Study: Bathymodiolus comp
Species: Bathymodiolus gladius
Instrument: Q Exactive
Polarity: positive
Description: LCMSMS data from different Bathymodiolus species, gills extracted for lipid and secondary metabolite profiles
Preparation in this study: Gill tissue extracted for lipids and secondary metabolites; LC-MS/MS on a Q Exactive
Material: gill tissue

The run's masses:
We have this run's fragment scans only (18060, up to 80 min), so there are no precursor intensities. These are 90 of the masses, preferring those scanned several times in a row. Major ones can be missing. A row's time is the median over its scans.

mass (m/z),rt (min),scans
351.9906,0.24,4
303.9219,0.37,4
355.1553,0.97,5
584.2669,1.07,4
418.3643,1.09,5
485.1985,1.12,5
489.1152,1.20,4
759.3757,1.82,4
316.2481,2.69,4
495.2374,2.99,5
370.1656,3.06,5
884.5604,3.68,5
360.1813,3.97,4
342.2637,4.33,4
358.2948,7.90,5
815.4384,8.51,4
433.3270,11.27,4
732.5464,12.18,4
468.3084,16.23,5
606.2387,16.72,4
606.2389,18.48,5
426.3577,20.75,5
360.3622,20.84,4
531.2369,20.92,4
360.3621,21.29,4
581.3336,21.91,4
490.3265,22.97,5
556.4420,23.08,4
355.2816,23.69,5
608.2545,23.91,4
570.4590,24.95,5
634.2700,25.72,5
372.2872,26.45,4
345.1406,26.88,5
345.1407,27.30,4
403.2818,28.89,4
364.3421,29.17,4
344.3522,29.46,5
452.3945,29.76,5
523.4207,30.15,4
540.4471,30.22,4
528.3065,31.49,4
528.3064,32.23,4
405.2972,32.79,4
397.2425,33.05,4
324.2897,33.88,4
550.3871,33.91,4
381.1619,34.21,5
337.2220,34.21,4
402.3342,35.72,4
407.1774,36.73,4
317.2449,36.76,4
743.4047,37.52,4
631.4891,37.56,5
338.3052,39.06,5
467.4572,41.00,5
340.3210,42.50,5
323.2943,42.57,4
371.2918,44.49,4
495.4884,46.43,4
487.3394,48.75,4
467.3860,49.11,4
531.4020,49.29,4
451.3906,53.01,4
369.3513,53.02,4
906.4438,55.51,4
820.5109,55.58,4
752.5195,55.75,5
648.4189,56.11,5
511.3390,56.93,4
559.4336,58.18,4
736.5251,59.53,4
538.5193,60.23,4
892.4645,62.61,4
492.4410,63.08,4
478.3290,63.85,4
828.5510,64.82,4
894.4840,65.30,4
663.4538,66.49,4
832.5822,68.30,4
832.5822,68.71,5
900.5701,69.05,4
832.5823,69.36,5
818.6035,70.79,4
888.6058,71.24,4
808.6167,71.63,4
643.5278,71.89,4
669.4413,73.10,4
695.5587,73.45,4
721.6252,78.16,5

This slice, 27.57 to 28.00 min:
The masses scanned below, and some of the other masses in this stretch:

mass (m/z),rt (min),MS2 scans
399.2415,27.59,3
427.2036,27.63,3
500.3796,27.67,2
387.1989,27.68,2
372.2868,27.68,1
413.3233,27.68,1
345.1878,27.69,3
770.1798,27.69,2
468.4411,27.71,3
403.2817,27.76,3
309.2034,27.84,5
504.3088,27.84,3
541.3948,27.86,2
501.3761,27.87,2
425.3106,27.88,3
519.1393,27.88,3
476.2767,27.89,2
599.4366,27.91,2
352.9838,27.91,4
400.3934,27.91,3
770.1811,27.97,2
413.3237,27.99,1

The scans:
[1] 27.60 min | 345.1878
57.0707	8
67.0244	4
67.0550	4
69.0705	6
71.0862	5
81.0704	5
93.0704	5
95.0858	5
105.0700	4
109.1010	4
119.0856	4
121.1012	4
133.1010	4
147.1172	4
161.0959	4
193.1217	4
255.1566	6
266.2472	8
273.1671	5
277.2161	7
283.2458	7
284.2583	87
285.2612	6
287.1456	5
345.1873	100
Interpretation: Low-mass fragments fit 105.0700 C8H9+, 95.0858 C7H11+, 93.0704 C7H9+, 81.0704 C6H9+, 71.0862 C5H11+, 69.0705 C5H9+.

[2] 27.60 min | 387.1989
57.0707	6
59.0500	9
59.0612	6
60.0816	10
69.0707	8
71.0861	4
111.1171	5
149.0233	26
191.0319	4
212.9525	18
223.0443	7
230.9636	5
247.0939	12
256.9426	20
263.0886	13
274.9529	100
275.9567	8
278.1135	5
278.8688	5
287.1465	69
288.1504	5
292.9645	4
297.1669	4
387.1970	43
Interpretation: Low-mass fragments fit 149.0233 C8H5O3+, 111.1171 C8H15+. Often a marker: 149.0233 (phthalate); isomers are possible.

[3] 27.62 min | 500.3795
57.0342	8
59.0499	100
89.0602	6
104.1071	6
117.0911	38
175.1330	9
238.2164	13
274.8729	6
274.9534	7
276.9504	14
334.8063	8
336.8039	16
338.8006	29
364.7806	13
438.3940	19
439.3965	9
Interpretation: [M+NH4]+ of C24H50O9: PPG (8), CC(O)COC(C)COC(C)COC(C)COC(C)COC(C)COC(C)COC(C)CO, or an isomer much like it. Likely class: Organooxygen compounds.
Fragment ions: 57.0342 = C3H5O+ | 59.0499 = C3H7O+ | 89.0602 = C4H9O2+ | 117.0911 = C6H13O2+ | 175.1330 = C9H19O3+ | 238.2164 = C15H28NO+
Ranked candidates for C24H50O9 [M+NH4]+: PPG (8), CC(O)COC(C)COC(C)COC(C)COC(C)COC(C)COC(C)COC(C)CO (0.35) | CC(O)COC(C)COC(C)COC(C)COCC(C)OCC(C)OCC(C)OCC(C)O (0.10) | other (0.55)

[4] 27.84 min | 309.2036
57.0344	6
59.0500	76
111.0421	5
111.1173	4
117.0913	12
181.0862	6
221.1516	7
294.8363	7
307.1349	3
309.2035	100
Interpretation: [M+Na]+ of C16H30O4; best candidate, uncertain: 2,2,4-Trimethyl-1,3-pentadienol diisobutyrate, CC(C)C(=O)OCC(C)(C)C(OC(=O)C(C)C)C(C)C.
Fragment ions: 57.0344 = C3H5O+ | 59.0500 = C3H7O+ | 111.0421 = C4H8NaO2+ | 111.1173 = C8H15+ | 117.0913 = C6H13O2+ | 221.1516 = C12H22NaO2+ (loss of C4H8O2) | 309.2035 = precursor
Ranked candidates for C16H30O4 [M+Na]+: 2,2,4-Trimethyl-1,3-pentadienol diisobutyrate, CC(C)C(=O)OCC(C)(C)C(OC(=O)C(C)C)C(C)C (0.52) | other (0.48)

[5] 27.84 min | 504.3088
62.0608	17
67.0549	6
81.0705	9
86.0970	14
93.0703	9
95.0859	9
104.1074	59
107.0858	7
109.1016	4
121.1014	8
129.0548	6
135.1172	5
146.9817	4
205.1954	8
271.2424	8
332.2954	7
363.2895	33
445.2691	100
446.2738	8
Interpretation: Tentative composition C25H47NO7P+.
Fragment ions: 62.0608 = C2H8NO+ | 67.0549 = C5H7+ | 81.0705 = C6H9+ | 86.0970 = C5H12N+ | 93.0703 = C7H9+ | 95.0859 = C7H11+ | 104.1074 = C5H14NO+ | 107.0858 = C8H11+ | 109.1016 = C8H13+ | 121.1014 = C9H13+ | 129.0548 = C6H9O3+ | 135.1172 = C10H15+ | 205.1954 = C15H25+ | 271.2424 = C20H31+ | 332.2954 = C22H38NO+ | 363.2895 = C23H39O3+

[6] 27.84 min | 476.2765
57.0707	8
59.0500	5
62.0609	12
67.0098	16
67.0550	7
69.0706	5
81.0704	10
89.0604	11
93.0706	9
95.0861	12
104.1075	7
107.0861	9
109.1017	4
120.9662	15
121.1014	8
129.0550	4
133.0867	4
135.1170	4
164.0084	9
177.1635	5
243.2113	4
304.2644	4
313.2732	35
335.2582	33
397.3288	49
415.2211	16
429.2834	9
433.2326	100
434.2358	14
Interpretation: Tentative composition C21H44NNaO7P+.

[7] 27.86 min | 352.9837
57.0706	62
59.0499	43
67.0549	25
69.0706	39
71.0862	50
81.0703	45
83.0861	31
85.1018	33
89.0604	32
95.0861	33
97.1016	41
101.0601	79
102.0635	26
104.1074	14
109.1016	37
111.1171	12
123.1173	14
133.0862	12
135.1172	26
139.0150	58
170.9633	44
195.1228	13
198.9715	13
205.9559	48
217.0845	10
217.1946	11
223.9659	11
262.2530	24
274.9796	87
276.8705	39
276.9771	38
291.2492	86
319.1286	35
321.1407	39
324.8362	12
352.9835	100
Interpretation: Low-mass fragments fit 135.1172 C10H15+, 133.0862 C6H13O3+, 123.1173 C9H15+, 111.1171 C8H15+, 109.1016 C8H13+, 104.1074 C5H14NO+, 101.0601 C5H9O2+, 97.1016 C7H13+, 95.0861 C7H11+, 89.0604 C4H9O2+, 85.1018 C6H13+, 83.0861 C6H11+, 81.0703 C6H9+, 71.0862 C5H11+. Often a marker: 104.1074 (choline), 89.0604 (polyethylene glycol unit); isomers are possible.

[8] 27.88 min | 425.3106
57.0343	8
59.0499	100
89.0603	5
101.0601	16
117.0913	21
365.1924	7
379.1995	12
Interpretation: Likely PPG (7), CC(O)COC(C)COC(C)COC(C)COC(C)COC(C)COC(C)CO (C21H44O8, [M+H]+).
Fragment ions: 57.0343 = C3H5O+ | 59.0499 = C3H7O+ | 89.0603 = C4H9O2+ from *COC(C)CO | 101.0601 = C5H9O2+ | 117.0913 = C6H13O2+
Ranked candidates for C21H44O8 [M+H]+: PPG (7), CC(O)COC(C)COC(C)COC(C)COC(C)COC(C)COC(C)CO (0.71) | other (0.29)

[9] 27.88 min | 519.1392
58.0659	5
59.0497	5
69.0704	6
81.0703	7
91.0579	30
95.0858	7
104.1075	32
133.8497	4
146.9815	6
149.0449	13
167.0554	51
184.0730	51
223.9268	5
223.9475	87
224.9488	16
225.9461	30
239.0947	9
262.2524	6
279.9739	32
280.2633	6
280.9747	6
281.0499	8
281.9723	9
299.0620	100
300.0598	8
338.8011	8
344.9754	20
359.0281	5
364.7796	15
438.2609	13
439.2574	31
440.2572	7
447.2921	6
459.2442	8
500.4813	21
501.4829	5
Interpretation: Likely metal adduct ion. This scan alone may not settle the call.

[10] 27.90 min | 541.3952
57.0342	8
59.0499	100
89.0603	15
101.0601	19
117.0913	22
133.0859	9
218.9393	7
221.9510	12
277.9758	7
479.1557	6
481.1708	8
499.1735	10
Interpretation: [M+H]+ of C27H56O10; best candidate, uncertain: PPG (9), CC(O)COC(C)COC(C)COC(C)COC(C)COC(C)COC(C)COC(C)COC(C)CO. Likely class: Organooxygen compounds.
Fragment ions: 57.0342 = C3H5O+ | 59.0499 = C3H7O+ | 89.0603 = C4H9O2+ | 101.0601 = C5H9O2+ | 117.0913 = C6H13O2+ | 133.0859 = C6H13O3+
Ranked candidates for C27H56O10 [M+H]+: PPG (9), CC(O)COC(C)COC(C)COC(C)COC(C)COC(C)COC(C)COC(C)COC(C)CO (0.50) | other (0.50)

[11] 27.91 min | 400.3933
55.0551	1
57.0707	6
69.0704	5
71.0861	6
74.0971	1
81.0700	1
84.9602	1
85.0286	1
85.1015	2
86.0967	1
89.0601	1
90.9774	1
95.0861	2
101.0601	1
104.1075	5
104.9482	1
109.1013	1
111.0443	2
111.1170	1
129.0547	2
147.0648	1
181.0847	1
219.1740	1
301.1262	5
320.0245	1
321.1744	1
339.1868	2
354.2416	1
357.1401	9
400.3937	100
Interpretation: Low-mass fragments fit 129.0547 C6H9O3+, 111.1170 C8H15+, 111.0443 C6H7O2+, 109.1013 C8H13+, 104.1075 C5H14NO+, 101.0601 C5H9O2+, 95.0861 C7H11+, 89.0601 C4H9O2+, 86.0967 C5H12N+, 85.1015 C6H13+, 85.0286 C4H5O2+, 81.0700 C6H9+, 74.0971 C4H12N+, 71.0861 C5H11+, 69.0704 C5H9+. Often a marker: 104.1075 (choline); isomers are possible.

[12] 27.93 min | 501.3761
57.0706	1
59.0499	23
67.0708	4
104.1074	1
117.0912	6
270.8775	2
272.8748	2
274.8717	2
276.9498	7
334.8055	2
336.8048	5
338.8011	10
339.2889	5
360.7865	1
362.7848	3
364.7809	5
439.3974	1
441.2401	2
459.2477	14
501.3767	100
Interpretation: Tentative composition C26H54NaO7+. Another ion of the same compound would help confirm this.

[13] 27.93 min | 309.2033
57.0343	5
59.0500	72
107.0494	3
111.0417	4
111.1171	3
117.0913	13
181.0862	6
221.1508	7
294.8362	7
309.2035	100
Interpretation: [M+Na]+ of C16H30O4; best candidate, uncertain: 2,2,4-Trimethyl-1,3-pentadienol diisobutyrate, CC(C)C(=O)OCC(C)(C)C(OC(=O)C(C)C)C(C)C.
Fragment ions: 57.0343 = C3H5O+ | 59.0500 = C3H7O+ | 107.0494 = C7H7O+ | 111.0417 = C4H8NaO2+ | 111.1171 = C8H15+ | 117.0913 = C6H13O2+ | 309.2035 = precursor
Ranked candidates for C16H30O4 [M+Na]+: 2,2,4-Trimethyl-1,3-pentadienol diisobutyrate, CC(C)C(=O)OCC(C)(C)C(OC(=O)C(C)C)C(C)C (0.52) | other (0.48)

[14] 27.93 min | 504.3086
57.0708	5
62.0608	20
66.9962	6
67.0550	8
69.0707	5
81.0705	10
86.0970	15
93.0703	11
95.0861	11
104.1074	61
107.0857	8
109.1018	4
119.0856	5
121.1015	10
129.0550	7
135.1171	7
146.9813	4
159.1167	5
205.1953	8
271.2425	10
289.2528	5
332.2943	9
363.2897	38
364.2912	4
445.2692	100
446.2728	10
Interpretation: Tentative composition C25H47NO7P+.
Fragment ions: 57.0708 = C4H9+ | 62.0608 = C2H8NO+ | 67.0550 = C5H7+ | 69.0707 = C5H9+ | 81.0705 = C6H9+ | 86.0970 = C5H12N+ | 93.0703 = C7H9+ | 95.0861 = C7H11+ | 104.1074 = C5H14NO+ | 107.0857 = C8H11+ | 109.1018 = C8H13+ | 119.0856 = C9H11+ | 121.1015 = C9H13+ | 129.0550 = C6H9O3+ | 135.1171 = C10H15+ | 159.1167 = C12H15+ | 205.1953 = C15H25+ | 271.2425 = C20H31+ | 289.2528 = C20H33O+ | 363.2897 = C23H39O3+

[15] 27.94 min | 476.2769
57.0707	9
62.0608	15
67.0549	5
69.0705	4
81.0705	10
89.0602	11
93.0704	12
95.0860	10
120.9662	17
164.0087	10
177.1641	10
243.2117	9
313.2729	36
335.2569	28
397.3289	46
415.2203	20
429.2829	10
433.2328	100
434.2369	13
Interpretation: Tentatively the lipid LPE 16:0 (C21H44NO7P, [M+Na]+).
Fragment ions: 57.0707 = C4H9+ | 62.0608 = C2H8NO+ | 67.0549 = C5H7+ | 69.0705 = C5H9+ | 81.0705 = C6H9+ | 89.0602 = C4H9O2+ | 93.0704 = C7H9+ | 95.0860 = C7H11+ | 164.0087 = C2H8NNaO4P+ | 177.1641 = C13H21+ | 243.2117 = C18H27+ | 335.2569 = C19H36NaO3+ | 433.2328 = C19H39NaO7P+ (loss of C2H5N)

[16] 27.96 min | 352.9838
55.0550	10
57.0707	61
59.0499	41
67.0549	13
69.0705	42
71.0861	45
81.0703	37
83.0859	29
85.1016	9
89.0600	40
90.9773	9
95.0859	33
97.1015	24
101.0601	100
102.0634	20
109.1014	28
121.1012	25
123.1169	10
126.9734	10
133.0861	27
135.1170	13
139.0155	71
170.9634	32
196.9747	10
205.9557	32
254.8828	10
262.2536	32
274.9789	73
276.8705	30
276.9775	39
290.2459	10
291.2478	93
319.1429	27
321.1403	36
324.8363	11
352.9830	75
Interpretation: Low-mass fragments fit 135.1170 C10H15+, 133.0861 C6H13O3+, 123.1169 C9H15+, 121.1012 C9H13+, 109.1014 C8H13+, 101.0601 C5H9O2+, 97.1015 C7H13+, 95.0859 C7H11+, 89.0600 C4H9O2+, 85.1016 C6H13+, 83.0859 C6H11+, 81.0703 C6H9+, 71.0861 C5H11+, 69.0705 C5H9+, 67.0549 C5H7+. Often a marker: 133.0861 (polyethylene glycol unit), 89.0600 (polyethylene glycol unit); isomers are possible.

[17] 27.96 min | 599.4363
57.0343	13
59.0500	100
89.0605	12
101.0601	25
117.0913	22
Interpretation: [M+H]+ of C30H62O11; a weak lead is CC(O)COC(C)COC(C)COC(C)COC(C)COCC(C)OCC(C)OCC(C)OCC(C)OCC(C)O or something close to it. Likely class: Organooxygen compounds.
Fragment ions: 57.0343 = C3H5O+ | 59.0500 = C3H7O+ | 89.0605 = C4H9O2+ | 101.0601 = C5H9O2+ | 117.0913 = C6H13O2+

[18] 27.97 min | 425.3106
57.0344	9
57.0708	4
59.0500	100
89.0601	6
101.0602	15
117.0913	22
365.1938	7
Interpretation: Likely PPG (7), CC(O)COC(C)COC(C)COC(C)COC(C)COC(C)COC(C)CO (C21H44O8, [M+H]+). Likely class: Organooxygen compounds.
Fragment ions: 57.0344 = C3H5O+ | 57.0708 = C4H9+ | 59.0500 = C3H7O+ | 89.0601 = C4H9O2+ from *COC(C)CO | 101.0602 = C5H9O2+ | 117.0913 = C6H13O2+
Ranked candidates for C21H44O8 [M+H]+: PPG (7), CC(O)COC(C)COC(C)COC(C)COC(C)COC(C)COC(C)CO (0.71) | other (0.29)

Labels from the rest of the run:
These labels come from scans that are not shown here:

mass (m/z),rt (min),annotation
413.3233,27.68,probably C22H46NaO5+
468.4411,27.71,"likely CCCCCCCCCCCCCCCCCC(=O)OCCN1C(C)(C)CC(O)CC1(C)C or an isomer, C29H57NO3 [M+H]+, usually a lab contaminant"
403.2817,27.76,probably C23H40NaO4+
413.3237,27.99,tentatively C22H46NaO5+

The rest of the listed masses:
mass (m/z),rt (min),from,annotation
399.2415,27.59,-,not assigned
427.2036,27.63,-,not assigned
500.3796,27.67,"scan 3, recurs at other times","PPG (8) or an isomer, C24H50O9 [M+NH4]+, usually a lab contaminant (perhaps background, or a peak's tail)"
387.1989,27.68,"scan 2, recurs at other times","not assigned (perhaps background, or a peak's tail)"
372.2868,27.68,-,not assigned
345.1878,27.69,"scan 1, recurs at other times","not assigned (perhaps background, or a peak's tail)"
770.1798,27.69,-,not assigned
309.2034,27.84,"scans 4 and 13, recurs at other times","tentatively 2,2,4-Trimethyl-1,3-pentadienol diisobutyrate, C16H30O4 [M+Na]+, usually a lab contaminant (perhaps background, or a peak's tail)"
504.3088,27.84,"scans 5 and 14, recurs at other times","tentatively C25H47NO7P+ (perhaps background, or a peak's tail)"
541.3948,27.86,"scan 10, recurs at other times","tentatively PPG (9), C27H56O10 [M+H]+, usually a lab contaminant (perhaps background, or a peak's tail)"
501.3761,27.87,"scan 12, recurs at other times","tentatively C26H54NaO7+ (perhaps background, or a peak's tail)"
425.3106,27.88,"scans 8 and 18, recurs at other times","likely PPG (7), C21H44O8 [M+H]+, usually a lab contaminant (perhaps background, or a peak's tail)"
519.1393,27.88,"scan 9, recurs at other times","probably a metal adduct ion (perhaps background, or a peak's tail)"
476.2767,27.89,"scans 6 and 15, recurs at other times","tentatively LPE 16:0, C21H44NO7P [M+Na]+ (perhaps background, or a peak's tail)"
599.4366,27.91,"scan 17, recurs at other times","tentatively CC(O)COC(C)COC(C)COC(C)COC(C)COCC(C)OCC(C)OCC(C)OCC(C)OCC(C)O or an isomer, C30H62O11 [M+H]+, usually a lab contaminant (perhaps background, or a peak's tail)"
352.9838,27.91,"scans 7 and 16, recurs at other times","not assigned (perhaps background, or a peak's tail)"
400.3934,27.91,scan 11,not assigned
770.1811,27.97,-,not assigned